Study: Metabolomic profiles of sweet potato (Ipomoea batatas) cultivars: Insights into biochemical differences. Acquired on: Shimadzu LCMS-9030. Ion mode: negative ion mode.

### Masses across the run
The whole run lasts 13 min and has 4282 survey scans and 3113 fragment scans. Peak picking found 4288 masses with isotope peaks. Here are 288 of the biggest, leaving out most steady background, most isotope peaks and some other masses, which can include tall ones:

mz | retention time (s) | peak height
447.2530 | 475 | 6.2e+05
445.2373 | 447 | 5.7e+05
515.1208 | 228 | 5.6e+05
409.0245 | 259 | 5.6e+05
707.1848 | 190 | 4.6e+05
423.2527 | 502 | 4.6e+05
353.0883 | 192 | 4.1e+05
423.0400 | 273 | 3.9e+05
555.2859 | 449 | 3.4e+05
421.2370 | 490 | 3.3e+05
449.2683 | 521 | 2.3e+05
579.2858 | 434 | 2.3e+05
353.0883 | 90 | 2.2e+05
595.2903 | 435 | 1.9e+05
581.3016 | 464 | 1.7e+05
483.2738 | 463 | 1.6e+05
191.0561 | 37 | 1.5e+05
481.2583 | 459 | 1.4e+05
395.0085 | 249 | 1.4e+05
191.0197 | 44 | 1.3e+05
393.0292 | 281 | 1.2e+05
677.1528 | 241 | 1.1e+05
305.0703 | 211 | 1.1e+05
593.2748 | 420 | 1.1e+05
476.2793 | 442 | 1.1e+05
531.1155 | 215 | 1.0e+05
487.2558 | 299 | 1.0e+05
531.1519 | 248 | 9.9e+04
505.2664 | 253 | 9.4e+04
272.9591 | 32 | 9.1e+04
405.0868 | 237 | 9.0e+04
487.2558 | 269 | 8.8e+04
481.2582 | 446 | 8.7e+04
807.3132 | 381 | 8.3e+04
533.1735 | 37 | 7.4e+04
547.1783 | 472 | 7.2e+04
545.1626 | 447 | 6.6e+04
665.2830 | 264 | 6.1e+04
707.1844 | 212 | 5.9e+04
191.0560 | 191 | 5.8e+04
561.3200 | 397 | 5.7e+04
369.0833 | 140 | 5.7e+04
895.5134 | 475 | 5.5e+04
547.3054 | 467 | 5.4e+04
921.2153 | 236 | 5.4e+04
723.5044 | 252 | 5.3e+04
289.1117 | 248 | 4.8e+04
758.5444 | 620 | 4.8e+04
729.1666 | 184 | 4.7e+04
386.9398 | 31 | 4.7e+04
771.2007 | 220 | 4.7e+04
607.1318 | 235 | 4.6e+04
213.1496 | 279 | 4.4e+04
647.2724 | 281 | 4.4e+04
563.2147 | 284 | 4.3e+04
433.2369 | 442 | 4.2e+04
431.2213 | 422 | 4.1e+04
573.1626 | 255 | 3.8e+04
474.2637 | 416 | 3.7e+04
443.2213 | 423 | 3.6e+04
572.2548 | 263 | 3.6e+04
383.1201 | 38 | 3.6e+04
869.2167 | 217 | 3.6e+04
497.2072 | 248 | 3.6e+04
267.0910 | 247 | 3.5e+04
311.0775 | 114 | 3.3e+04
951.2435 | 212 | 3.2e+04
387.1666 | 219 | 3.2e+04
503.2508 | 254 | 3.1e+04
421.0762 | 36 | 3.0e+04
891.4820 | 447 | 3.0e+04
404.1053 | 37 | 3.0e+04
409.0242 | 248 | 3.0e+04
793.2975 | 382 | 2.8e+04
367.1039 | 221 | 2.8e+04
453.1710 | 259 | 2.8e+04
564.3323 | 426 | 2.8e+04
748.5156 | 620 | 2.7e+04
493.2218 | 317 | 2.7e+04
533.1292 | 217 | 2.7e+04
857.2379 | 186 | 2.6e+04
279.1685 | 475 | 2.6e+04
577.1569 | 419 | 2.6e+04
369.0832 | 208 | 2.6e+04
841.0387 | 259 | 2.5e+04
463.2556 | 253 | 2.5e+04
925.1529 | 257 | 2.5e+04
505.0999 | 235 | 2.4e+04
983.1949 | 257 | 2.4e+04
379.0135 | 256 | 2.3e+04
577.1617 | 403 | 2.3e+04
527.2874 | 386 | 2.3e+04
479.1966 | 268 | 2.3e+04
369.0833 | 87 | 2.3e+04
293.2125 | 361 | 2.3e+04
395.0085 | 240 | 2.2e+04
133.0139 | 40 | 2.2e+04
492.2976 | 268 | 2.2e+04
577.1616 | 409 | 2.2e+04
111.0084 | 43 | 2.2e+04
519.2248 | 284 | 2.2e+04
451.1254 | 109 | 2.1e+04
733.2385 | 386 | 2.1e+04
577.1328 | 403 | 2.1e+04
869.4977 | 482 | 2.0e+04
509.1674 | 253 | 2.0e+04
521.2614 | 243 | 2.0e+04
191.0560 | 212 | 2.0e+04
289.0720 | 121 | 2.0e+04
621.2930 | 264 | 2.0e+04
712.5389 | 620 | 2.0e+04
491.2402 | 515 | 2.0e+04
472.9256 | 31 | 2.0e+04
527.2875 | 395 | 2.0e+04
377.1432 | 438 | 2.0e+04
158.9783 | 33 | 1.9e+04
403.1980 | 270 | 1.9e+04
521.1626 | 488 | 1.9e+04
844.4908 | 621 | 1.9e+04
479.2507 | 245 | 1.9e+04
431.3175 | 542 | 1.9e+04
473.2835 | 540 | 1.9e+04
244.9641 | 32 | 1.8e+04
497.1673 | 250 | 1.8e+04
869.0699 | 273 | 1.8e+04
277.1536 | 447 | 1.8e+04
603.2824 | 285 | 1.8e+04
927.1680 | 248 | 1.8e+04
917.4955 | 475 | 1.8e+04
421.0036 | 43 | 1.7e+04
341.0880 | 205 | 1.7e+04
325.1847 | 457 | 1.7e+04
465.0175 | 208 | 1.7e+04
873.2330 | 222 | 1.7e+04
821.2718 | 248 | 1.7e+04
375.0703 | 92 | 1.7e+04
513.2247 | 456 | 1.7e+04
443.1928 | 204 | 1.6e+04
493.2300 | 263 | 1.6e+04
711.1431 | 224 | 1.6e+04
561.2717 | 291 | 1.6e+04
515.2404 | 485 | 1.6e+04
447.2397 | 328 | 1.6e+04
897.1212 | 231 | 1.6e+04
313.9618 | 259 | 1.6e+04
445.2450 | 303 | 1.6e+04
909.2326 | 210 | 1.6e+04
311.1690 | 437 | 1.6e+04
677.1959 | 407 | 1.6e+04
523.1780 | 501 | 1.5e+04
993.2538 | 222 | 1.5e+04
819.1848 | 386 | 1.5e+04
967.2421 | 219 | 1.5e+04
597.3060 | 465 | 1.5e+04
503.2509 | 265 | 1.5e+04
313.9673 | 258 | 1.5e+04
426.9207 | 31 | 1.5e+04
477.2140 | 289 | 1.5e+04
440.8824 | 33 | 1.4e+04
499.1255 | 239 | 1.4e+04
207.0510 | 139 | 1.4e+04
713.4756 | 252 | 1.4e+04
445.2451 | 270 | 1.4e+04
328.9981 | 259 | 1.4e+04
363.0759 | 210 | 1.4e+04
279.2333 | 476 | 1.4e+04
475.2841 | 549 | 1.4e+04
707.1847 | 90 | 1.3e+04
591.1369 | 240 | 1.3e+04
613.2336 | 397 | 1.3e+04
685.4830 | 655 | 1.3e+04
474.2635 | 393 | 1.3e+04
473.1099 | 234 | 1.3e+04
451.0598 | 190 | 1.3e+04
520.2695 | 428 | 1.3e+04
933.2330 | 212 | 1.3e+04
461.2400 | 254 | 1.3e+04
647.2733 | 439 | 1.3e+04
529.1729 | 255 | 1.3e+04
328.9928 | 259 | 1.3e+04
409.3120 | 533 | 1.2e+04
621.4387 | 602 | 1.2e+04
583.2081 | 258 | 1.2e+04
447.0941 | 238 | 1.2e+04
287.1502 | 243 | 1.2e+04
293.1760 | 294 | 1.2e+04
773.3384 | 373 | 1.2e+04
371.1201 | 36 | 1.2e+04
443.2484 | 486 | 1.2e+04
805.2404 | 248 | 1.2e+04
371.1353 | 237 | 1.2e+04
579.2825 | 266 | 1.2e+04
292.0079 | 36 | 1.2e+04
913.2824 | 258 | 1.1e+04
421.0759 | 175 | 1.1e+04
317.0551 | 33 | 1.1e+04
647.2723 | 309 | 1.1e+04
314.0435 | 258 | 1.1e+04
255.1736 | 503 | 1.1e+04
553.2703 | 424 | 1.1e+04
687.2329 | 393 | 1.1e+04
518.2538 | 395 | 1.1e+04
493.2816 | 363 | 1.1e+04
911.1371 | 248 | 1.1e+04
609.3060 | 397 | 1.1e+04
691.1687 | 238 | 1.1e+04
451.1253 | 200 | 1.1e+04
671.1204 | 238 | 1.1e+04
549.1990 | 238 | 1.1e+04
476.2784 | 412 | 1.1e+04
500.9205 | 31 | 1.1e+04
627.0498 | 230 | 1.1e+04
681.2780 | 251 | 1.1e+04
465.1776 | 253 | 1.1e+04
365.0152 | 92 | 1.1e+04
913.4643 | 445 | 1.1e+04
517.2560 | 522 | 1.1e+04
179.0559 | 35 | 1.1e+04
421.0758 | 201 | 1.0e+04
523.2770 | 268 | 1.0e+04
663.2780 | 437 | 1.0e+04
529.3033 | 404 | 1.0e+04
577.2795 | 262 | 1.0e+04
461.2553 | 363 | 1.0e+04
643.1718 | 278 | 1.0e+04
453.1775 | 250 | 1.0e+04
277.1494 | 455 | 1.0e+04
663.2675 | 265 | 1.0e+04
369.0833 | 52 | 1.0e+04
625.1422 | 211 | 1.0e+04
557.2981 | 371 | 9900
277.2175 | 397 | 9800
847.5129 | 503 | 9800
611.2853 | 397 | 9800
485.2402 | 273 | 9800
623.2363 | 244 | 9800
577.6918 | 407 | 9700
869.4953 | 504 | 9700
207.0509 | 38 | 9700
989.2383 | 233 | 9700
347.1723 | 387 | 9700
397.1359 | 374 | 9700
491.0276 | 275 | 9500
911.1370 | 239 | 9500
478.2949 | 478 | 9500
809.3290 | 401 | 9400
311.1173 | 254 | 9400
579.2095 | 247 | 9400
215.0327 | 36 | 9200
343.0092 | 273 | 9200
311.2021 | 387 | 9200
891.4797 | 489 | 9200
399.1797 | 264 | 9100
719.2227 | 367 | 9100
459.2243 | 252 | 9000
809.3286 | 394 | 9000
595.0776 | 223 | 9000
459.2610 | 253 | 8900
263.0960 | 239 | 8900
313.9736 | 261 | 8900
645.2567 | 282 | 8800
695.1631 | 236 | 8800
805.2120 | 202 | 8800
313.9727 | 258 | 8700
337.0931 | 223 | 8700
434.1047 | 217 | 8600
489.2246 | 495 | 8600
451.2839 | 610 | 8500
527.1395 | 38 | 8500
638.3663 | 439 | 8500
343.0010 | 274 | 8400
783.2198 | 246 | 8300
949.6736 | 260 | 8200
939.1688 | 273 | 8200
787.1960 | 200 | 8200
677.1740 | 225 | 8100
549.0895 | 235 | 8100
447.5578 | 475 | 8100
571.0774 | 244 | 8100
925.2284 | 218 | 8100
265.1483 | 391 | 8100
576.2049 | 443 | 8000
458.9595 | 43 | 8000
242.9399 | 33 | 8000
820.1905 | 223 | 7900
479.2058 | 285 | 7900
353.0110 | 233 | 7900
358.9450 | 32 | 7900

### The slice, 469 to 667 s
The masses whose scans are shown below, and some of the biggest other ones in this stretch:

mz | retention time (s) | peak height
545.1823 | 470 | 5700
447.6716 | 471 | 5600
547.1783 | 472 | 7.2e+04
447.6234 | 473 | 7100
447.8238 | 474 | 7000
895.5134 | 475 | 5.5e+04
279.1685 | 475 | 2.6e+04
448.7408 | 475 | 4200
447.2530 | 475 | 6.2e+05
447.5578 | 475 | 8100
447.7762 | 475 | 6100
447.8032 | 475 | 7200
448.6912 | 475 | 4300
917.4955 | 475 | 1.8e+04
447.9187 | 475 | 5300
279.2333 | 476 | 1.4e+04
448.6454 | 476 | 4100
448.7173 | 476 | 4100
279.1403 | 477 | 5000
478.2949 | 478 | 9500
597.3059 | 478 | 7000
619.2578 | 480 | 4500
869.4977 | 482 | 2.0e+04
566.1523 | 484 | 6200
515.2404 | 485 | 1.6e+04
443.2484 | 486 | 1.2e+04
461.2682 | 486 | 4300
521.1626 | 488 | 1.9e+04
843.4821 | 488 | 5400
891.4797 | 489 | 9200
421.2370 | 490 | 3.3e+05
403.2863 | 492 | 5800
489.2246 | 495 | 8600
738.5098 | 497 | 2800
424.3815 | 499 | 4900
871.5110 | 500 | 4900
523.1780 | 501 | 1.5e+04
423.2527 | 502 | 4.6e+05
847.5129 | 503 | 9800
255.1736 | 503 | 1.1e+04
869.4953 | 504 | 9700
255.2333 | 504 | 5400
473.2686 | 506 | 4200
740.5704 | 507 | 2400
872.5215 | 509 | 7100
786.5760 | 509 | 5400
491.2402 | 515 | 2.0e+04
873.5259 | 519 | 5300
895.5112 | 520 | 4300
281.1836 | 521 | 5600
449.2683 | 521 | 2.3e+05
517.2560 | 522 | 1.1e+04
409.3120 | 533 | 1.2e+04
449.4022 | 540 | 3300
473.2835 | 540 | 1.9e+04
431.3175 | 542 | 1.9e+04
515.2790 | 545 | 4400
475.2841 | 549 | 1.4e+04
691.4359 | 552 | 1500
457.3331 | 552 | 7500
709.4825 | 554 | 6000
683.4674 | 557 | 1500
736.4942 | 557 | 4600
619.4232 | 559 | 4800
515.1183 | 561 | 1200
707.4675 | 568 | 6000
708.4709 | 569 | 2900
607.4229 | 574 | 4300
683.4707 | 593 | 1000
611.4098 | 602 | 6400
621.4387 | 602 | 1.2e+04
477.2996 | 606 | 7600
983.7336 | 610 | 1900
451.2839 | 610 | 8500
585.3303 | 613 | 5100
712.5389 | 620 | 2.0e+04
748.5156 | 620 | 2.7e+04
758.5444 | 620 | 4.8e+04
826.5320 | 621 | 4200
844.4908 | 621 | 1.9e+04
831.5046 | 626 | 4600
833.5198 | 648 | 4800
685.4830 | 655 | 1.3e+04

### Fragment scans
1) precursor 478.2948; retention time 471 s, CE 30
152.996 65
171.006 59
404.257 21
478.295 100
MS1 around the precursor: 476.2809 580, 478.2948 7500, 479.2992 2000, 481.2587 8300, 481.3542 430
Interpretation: Composition C23H45NO7P-; not identified further.
Peak formulas, by exact mass:
- 152.996 C3H6O5P-
- 171.006 C3H8O6P-
- 404.257 C20H39NO5P-
- 478.295 C23H45NO7P- precursor

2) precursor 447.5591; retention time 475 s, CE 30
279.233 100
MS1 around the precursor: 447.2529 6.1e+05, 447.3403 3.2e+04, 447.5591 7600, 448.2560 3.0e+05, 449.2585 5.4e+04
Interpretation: Reads as multiply charged ion. Another ion of the same compound would help confirm this. The spectrum may be mixed.

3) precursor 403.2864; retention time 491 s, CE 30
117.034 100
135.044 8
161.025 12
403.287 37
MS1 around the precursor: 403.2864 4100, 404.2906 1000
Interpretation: Ion C25H39O4-, likely [M-H]- of C25H40O4; structure open.
Peak formulas, by exact mass:
- 117.034 C8H5O-
- 135.044 C8H7O2-
- 403.287 C25H39O4- precursor
Candidates for C25H40O4 [M-H]-, with the chance of each:
- bis(2-ethylhexyl) 2-phenylpropanedioate, CCCCC(CC)COC(=O)C(C(=O)OCC(CC)CCCC)c1ccccc1: 12%
- hexadecyl 3-(3,5-dihydroxyphenyl)prop-2-enoate, CCCCCCCCCCCCCCCCOC(=O)C=Cc1cc(O)cc(O)c1: 10%
- not listed: 78%

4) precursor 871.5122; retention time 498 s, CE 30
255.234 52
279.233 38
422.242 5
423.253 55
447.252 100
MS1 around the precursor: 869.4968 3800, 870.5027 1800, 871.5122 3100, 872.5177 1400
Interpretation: Tentative composition C42H81O14P2-. Another ion of the same compound would help confirm this.
Peak formulas, by exact mass:
- 279.233 C18H31O2-

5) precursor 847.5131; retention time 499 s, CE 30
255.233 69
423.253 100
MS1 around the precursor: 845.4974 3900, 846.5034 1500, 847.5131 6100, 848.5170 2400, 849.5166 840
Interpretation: Composition C40H81O14P2-; not identified further. Likely class: Glycerophospholipids. Another ion of the same compound would help confirm this.
Peak formulas, by exact mass:
- 255.233 C16H31O2-

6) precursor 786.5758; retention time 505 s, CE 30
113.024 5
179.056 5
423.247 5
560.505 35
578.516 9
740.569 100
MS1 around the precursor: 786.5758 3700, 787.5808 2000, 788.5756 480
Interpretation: Composition C43H80NO11-; not identified further. Likely class: Sphingolipids.
Peak formulas, by exact mass:
- 113.024 C5H5O3-
- 179.056 C6H11O6-
- 560.505 C36H66NO3-
- 578.516 C36H68NO4-
- 740.569 C42H78NO9-

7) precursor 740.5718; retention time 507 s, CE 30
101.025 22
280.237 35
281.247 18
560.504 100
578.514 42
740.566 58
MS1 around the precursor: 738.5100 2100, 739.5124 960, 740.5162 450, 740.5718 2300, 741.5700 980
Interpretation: Comes out with scan 6, which has this ion among its fragments, so it may be a piece broken off in the ion source. From this scan alone: Probably HexCer 36:2;O3, C42H79NO9, as [M-H]-.
Peak formulas, by exact mass:
- 101.025 C4H5O3-
- 560.504 C36H66NO3-
- 578.514 C36H68NO4-
- 740.566 C42H78NO9- precursor

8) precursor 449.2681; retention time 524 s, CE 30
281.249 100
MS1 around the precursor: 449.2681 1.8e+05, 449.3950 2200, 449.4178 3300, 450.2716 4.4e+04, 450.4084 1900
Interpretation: Ion C22H42O7P-, likely [M-H]- of C22H43O7P; structure open. Likely class: Glycerophospholipids.
Peak formulas, by exact mass:
- 281.249 C18H33O2-
Candidates for C22H43O7P [M-H]-, with the chance of each:
- CCCCCCCCC=CCCCCCCCC(=O)OCC(O)COP(=O)(O)OC: 47%
- CCCCCCCCC=CCCCCCCCC(=O)OC(CO)COP(=O)(O)OC: 17%
- (2-methoxy-3-phosphonooxypropyl) (Z)-octadec-9-enoate, CCCCCCCCC=CCCCCCCCC(=O)OCC(COP(=O)(O)O)OC: 4%
- not listed: 32%

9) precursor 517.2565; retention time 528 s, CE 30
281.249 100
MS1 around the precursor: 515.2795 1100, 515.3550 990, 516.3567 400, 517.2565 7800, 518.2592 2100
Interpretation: Comes out with scan 8, and together they fit one molecule, C22H43O7P, as [M-H]- there and [M-H+HCOONa]- here. So this ion is probably C23H43NaO9P-.
Peak formulas, by exact mass:
- 281.249 C18H33O2-

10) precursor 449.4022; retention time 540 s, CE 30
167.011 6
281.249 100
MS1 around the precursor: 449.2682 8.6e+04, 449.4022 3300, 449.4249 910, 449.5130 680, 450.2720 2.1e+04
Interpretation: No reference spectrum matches. Formula candidates: C29H53O3- 0.53. If right, neutral C29H54O3, [M-H]-. The spectrum may be mixed.

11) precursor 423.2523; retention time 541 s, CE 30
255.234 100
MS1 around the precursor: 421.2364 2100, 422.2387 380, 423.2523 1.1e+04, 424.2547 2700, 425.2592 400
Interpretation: Tentatively CCCCCCCCCCCCCCCC(=O)OCC(O)COP(=O)(O)OC or a related isomer (C20H41O7P, [M-H]-). Likely class: Glycerophospholipids.
Peak formulas, by exact mass:
- 255.234 C16H31O2-

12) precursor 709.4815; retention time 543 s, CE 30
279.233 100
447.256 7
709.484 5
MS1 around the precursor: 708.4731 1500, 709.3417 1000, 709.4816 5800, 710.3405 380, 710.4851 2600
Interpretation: Ion C40H70O8P-, likely [M-H]- of C40H71O8P; structure open. Likely class: Glycerophospholipids.
Peak formulas, by exact mass:
- 279.233 C18H31O2-
- 709.484 C40H70O8P- precursor
Candidates for C40H71O8P [M-H]-, with the chance of each:
- CCCCCC=CCC=CCCCCCCCC(=O)OCC(COP(=O)(O)OC)OC(=O)CCCCCCCC=CCC=CCCCCC: 26%
- CCCCC=CCC=CCCCCCCCC(=O)OCC(COP(=O)(O)OCC)OC(=O)CCCCCCCC=CCC=CCCCCC: 13%
- CCC=CCC=CCC=CCCCCCCCCCC(=O)OC(COC(=O)CCCCCCCC=CCCCCCC)COP(=O)(O)OC: 8%
- CCCC=CCC=CCCCCCCCC(=O)OCC(COP(=O)(O)OCCC)OC(=O)CCCCCCCC=CCC=CCCCCC: 4%
- not listed: 49%

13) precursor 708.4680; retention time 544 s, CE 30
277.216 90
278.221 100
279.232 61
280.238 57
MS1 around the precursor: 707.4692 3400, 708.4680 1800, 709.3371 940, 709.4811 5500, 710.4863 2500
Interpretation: Tentative composition C40H68O8P-. The selected precursor is its M+1 isotope peak.

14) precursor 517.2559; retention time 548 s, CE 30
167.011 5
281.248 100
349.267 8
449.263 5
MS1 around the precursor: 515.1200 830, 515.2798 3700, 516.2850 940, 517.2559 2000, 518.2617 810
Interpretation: This mass peaks at the same time as that of scan 8, and together they fit one molecule, C22H43O7P, as [M-H]- there and [M-H+HCOONa]- here. So this ion is probably C23H43NaO9P-.
Peak formulas, by exact mass:
- 281.248 C18H33O2-

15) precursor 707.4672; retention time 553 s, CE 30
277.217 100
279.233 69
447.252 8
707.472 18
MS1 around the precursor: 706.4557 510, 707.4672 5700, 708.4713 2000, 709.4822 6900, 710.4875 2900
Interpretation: Probably PA 35:2, C38H71O8P, as [M+Na-2H]-. Another ion of the same compound would help confirm this.
Peak formulas, by exact mass:
- 277.217 C18H29O2-
- 279.233 C18H31O2-
- 447.252 C22H40O7P-

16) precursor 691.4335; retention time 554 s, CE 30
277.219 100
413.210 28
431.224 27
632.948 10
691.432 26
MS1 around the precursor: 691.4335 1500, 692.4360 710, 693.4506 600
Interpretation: Composition C39H64O8P-; not identified further. A better scan would help confirm this.

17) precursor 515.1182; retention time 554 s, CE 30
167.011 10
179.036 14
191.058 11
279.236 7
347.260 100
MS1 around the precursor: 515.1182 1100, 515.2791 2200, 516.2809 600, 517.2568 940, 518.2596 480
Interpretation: Composition C25H23O12-; not identified further. A better scan would help confirm this. Some main peaks are unassigned, so the spectrum may be mixed. The spectrum may be mixed.

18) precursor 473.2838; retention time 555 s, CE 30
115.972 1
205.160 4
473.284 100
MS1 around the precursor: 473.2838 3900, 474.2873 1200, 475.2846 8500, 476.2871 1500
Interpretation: Ion C28H42O4P-, likely [M-H]- of C28H43O4P; structure open. A better scan would help confirm this.
Peak formulas, by exact mass:
- 205.160 C14H21O-
- 473.284 C28H42O4P- precursor
Candidates for C28H43O4P [M-H]-, with the chance of each:
- bis(3,5-ditert-butyl-4-hydroxyphenyl)phosphinic acid, CC(C)(C)c1cc(P(=O)(O)c2cc(C(C)(C)C)c(O)c(C(C)(C)C)c2)cc(C(C)(C)C)c1O: 15%
- bis(2,4-ditert-butylphenyl) hydrogen phosphate, CC(C)(C)c1ccc(OP(=O)(O)Oc2ccc(C(C)(C)C)cc2C(C)(C)C)c(C(C)(C)C)c1: 14%
- CC(C)(C)CC(C)(C)c1ccc(OP(=O)(O)Oc2ccc(C(C)(C)CC(C)(C)C)cc2)cc1: 5%
- bis(4-octylphenyl) hydrogen phosphate, CCCCCCCCc1ccc(OP(=O)(O)Oc2ccc(CCCCCCCC)cc2)cc1: 4%
- not listed: 62%

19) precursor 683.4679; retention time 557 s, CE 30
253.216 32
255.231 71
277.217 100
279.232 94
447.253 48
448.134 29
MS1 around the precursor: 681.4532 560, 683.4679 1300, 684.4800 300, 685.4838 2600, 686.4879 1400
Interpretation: Ion C38H68O8P-, likely [M-H]- of C38H69O8P; structure open. Likely class: Glycerophospholipids.
Peak formulas, by exact mass:
- 253.216 C16H29O2-
- 277.217 C18H29O2-
- 279.232 C18H31O2-
- 447.253 C22H40O7P-
Candidates for C38H69O8P [M-H]-, with the chance of each:
- CCC=CCC=CCC=CCCCCCCCC(=O)OC(COC(=O)CCCCCCCCCCCCCCC)COP(=O)(O)OC: 28%
- CCC=CCC=CCC=CCCCCCCCC(=O)OCC(COP(=O)(O)OC)OC(=O)CCCCCCCCCCCCCCC (in silico): 4%
- not listed: 68%

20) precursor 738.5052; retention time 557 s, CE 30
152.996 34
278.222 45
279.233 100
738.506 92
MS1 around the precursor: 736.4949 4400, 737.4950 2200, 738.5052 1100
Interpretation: Ion C41H73NO8P-, likely [M-H]- of C41H74NO8P; structure open. Likely class: Glycerophospholipids. A better scan would help confirm this.
Peak formulas, by exact mass:
- 152.996 C3H6O5P-
- 279.233 C18H31O2-
- 738.506 C41H73NO8P- precursor

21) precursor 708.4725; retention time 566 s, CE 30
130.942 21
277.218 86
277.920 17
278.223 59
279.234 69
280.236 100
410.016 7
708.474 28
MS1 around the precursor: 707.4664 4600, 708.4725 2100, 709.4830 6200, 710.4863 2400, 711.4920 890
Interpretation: Tentative composition C40H68O8P-. The selected precursor is its M+1 isotope peak.

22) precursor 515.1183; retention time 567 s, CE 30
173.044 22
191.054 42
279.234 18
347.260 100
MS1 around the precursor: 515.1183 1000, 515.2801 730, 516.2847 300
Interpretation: Composition C25H23O12-; not identified further. A better scan would help confirm this. Some main peaks are unassigned, so the spectrum may be mixed.

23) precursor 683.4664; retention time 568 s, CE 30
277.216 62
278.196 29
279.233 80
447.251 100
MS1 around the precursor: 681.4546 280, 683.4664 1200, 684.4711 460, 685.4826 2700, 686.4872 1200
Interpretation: Tentative composition C38H68O8P-. Likely class: Glycerophospholipids.
Peak formulas, by exact mass:
- 277.216 C18H29O2-
- 279.233 C18H31O2-
- 447.251 C22H40O7P-

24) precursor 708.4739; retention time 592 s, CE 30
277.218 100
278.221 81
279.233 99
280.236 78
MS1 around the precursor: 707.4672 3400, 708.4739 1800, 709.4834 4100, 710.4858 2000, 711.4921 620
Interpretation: Ion C40H68O8P-, likely [M-H]- of C40H69O8P; structure open. Likely class: Glycerophospholipids. The selected precursor is its M+1 isotope peak.

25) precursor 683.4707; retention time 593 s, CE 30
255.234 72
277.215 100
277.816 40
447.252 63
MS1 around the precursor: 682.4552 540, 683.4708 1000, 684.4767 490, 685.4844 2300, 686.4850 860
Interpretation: Composition C38H68O8P-; not identified further.

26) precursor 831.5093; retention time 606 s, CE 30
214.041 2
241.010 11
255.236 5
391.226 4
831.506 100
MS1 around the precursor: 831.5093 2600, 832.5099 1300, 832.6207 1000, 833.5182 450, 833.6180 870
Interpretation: Composition C43H76O13P-; not identified further. A better scan would help confirm this.

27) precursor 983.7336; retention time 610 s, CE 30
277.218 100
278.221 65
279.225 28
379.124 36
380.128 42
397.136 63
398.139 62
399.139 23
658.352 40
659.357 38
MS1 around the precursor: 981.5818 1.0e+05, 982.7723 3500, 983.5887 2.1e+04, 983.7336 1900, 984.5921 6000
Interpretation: Tentative composition C56H104O11P-. The spectrum may be mixed.

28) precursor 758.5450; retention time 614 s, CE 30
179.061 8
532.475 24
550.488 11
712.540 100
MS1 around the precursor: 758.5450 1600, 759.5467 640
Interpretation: Composition C41H76NO11-; not identified further. A better scan would help confirm this.

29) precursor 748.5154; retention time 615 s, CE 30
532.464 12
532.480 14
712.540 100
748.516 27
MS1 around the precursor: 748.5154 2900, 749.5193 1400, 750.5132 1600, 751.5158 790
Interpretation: Elutes with scan 28, and the two masses fit one molecule, C40H75NO9, as [M+HCOO]- there and [M+Cl]- here. That would make the ion C40H75ClNO9-.

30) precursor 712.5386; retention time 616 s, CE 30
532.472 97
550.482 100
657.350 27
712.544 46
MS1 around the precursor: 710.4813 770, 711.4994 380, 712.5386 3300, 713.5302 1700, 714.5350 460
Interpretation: Appears at about the same time as scan 28, and together they fit one molecule, C40H75NO9, as [M+HCOO]- there and [M-H]- here. Probably HexCer 34:2;O3, C40H75NO9, as [M-H]-.
Peak formulas, by exact mass:
- 532.472 C34H62NO3-
- 550.482 C34H64NO4-
- 712.544 C40H74NO9- precursor

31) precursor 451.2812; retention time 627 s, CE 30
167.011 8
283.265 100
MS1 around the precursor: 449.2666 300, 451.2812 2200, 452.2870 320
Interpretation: Tentatively CCCCCCCCCCCCCCCCCC(=O)OCC(O)COP(=O)(O)OC or a related isomer (C22H45O7P, [M-H]-). Likely class: Glycerophospholipids.
Peak formulas, by exact mass:
- 167.011 C4H8O5P-
- 283.265 C18H35O2-

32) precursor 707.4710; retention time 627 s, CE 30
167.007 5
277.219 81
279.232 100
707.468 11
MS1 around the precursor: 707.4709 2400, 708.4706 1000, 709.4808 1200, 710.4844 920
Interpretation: Tentatively CCC=CCC=CCC=CCCCCCCCC(=O)OC(COC(=O)CCCCCCCC=CCC=CCCCCC)COP(=O)(O)OC or a related isomer (C40H69O8P, [M-H]-). Likely class: Glycerophospholipids. A better scan would help confirm this.
Peak formulas, by exact mass:
- 279.232 C18H31O2-
- 707.468 C40H68O8P- precursor

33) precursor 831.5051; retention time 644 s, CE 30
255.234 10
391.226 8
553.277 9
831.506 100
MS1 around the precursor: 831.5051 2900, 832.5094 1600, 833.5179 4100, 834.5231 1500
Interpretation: Ion C43H76O13P-, likely [M-H]- of C43H77O13P; structure open. Likely class: Glycerophospholipids.
Peak formulas, by exact mass:
- 255.234 C16H31O2-
- 553.277 C25H46O11P-
- 831.506 C43H76O13P- precursor

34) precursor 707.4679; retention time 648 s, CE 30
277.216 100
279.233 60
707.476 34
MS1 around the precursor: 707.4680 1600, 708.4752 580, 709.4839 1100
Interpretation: Ion C40H68O8P-, likely [M-H]- of C40H69O8P; structure open.
Peak formulas, by exact mass:
- 277.216 C18H29O2-
- 279.233 C18H31O2-
Candidates for C40H69O8P [M-H]-, with the chance of each:
- CCCCCC=CCC=CCC=CCCCCC(=O)OCC(COP(=O)(O)OC)OC(=O)CCCCCCCC=CCC=CCCCCC (in silico): 16%
- not listed: 84%

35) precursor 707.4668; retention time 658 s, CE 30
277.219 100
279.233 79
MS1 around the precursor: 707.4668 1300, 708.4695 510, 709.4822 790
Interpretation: Composition C38H69NaO8P-; not identified further. Another ion of the same compound would help confirm this.

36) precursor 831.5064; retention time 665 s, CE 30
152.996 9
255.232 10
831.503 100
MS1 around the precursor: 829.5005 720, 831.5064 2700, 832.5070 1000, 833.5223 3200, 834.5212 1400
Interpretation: Ion C43H76O13P-, likely [M-H]- of C43H77O13P; structure open. Likely class: Glycerophospholipids. A better scan would help confirm this.
Peak formulas, by exact mass:
- 152.996 C3H6O5P-
- 255.232 C16H31O2-
- 831.503 C43H76O13P- precursor

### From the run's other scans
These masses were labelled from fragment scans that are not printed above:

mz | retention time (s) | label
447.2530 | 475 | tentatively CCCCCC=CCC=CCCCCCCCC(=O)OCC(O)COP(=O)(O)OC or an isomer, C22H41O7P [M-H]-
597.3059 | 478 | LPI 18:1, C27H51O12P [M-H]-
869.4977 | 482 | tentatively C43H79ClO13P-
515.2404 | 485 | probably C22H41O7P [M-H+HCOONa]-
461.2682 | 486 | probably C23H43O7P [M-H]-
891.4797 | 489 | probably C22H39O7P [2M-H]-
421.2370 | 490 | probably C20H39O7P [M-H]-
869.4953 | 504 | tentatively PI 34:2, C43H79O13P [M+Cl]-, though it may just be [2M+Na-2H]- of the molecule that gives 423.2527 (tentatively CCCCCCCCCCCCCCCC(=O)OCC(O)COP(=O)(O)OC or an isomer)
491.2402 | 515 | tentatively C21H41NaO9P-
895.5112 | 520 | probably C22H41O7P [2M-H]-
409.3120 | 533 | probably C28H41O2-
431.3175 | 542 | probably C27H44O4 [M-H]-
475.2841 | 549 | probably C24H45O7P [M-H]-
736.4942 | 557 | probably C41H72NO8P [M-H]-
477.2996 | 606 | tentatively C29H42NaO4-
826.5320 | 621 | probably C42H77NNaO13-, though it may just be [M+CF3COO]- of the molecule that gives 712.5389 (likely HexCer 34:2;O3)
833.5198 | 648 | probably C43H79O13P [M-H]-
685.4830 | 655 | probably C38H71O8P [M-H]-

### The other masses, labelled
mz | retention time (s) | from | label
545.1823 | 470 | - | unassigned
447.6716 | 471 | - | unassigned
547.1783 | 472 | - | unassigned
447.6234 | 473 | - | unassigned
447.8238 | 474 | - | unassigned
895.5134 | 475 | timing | probably [2M-H]- of the molecule that gives 447.2530 (tentatively CCCCCC=CCC=CCCCCCCCC(=O)OCC(O)COP(=O)(O)OC or an isomer)
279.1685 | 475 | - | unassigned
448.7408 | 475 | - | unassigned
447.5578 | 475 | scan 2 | probably a multiply charged ion
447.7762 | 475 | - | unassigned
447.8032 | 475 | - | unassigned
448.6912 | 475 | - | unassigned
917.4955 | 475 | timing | probably [2M+Na-2H]- of the molecule that gives 447.2530 (tentatively CCCCCC=CCC=CCCCCCCCC(=O)OCC(O)COP(=O)(O)OC or an isomer)
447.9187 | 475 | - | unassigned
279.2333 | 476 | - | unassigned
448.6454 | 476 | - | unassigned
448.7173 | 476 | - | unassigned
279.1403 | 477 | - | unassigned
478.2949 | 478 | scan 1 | C23H45NO7P-
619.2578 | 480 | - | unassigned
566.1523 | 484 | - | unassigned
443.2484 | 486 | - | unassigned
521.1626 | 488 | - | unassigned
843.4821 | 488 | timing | probably [2M-H]- of the molecule that gives 421.2370 (C20H39O7P)
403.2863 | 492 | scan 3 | probably C25H40O4 [M-H]-
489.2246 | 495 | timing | probably [M-H+HCOONa]- of the molecule that gives 421.2370 (C20H39O7P)
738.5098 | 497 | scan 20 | probably C41H74NO8P [M-H]-
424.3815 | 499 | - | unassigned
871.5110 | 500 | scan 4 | tentatively C42H81O14P2-
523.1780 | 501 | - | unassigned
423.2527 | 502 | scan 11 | tentatively CCCCCCCCCCCCCCCC(=O)OCC(O)COP(=O)(O)OC or an isomer, C20H41O7P [M-H]-
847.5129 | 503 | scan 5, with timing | probably [2M-H]- of the molecule that gives 423.2527 (tentatively CCCCCCCCCCCCCCCC(=O)OCC(O)COP(=O)(O)OC or an isomer)
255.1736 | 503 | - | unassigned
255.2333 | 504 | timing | probably an in-source fragment of the molecule that gives 423.2527 (tentatively CCCCCCCCCCCCCCCC(=O)OCC(O)COP(=O)(O)OC or an isomer)
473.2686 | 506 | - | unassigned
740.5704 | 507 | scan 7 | likely HexCer 36:2;O3, C42H79NO9 [M-H]-
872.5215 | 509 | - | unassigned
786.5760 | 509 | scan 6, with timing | probably [M+HCOO]- of the molecule that gives 740.5704 (likely HexCer 36:2;O3)
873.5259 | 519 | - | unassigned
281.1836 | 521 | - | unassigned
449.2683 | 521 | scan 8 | probably C22H43O7P [M-H]-
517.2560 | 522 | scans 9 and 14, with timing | probably [M-H+HCOONa]- of the molecule that gives 449.2683 (C22H43O7P)
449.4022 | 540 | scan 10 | unassigned
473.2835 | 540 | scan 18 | probably C28H43O4P [M-H]-
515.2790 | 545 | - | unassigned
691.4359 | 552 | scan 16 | probably C39H64O8P-
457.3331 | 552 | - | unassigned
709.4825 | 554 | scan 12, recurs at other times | probably C40H71O8P [M-H]- (perhaps background, or a peak's tail)
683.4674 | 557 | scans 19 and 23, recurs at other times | probably C38H69O8P [M-H]- (perhaps background, or a peak's tail)
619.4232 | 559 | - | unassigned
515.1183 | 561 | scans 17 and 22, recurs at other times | probably C25H23O12- (the spectrum may be mixed) (perhaps background, or a peak's tail)
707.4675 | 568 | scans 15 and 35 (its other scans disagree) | likely PA 35:2, C38H71O8P [M+Na-2H]-
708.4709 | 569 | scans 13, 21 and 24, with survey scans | probably an isotope peak of 707.4675
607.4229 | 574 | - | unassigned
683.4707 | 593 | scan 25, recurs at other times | probably C38H68O8P- (perhaps background, or a peak's tail)
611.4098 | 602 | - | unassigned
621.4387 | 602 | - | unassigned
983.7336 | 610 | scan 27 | tentatively C56H104O11P- (the spectrum may be mixed)
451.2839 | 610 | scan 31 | tentatively CCCCCCCCCCCCCCCCCC(=O)OCC(O)COP(=O)(O)OC or an isomer, C22H45O7P [M-H]-
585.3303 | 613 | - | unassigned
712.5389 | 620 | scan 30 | likely HexCer 34:2;O3, C40H75NO9 [M-H]-
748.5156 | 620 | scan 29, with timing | probably [M+Cl]- of the molecule that gives 712.5389 (likely HexCer 34:2;O3)
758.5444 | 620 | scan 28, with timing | probably [M+HCOO]- of the molecule that gives 712.5389 (likely HexCer 34:2;O3)
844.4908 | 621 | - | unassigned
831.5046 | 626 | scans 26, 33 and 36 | probably C43H77O13P [M-H]-

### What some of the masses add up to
- At 475 s, 3 masses probably come from one molecule, tentatively CCCCCC=CCC=CCCCCCCCC(=O)OCC(O)COP(=O)(O)OC or an isomer (C22H41O7P): 447.2530 [M-H]-, 895.5134 [2M-H]- and 917.4955 [2M+Na-2H]-.
- At 490 s, 3 masses probably come from one molecule, C20H39O7P: 421.2370 [M-H]-, 489.2246 [M-H+HCOONa]- and 843.4821 [2M-H]-.
- At 502 s, 3 masses probably come from one molecule, tentatively CCCCCCCCCCCCCCCC(=O)OCC(O)COP(=O)(O)OC or an isomer (C20H41O7P): 423.2527 [M-H]-, 847.5129 [2M-H]- and 255.2333 fragment.
- At 507 s, 2 masses probably come from one molecule, likely HexCer 36:2;O3 (C42H79NO9): 740.5704 [M-H]- and 786.5760 [M+HCOO]-.
- At 521 s, 2 masses probably come from one molecule, C22H43O7P: 449.2683 [M-H]- and 517.2560 [M-H+HCOONa]-.
- At 620 s, 3 masses probably come from one molecule, likely HexCer 34:2;O3 (C40H75NO9): 712.5389 [M-H]-, 758.5444 [M+HCOO]- and 748.5156 [M+Cl]-.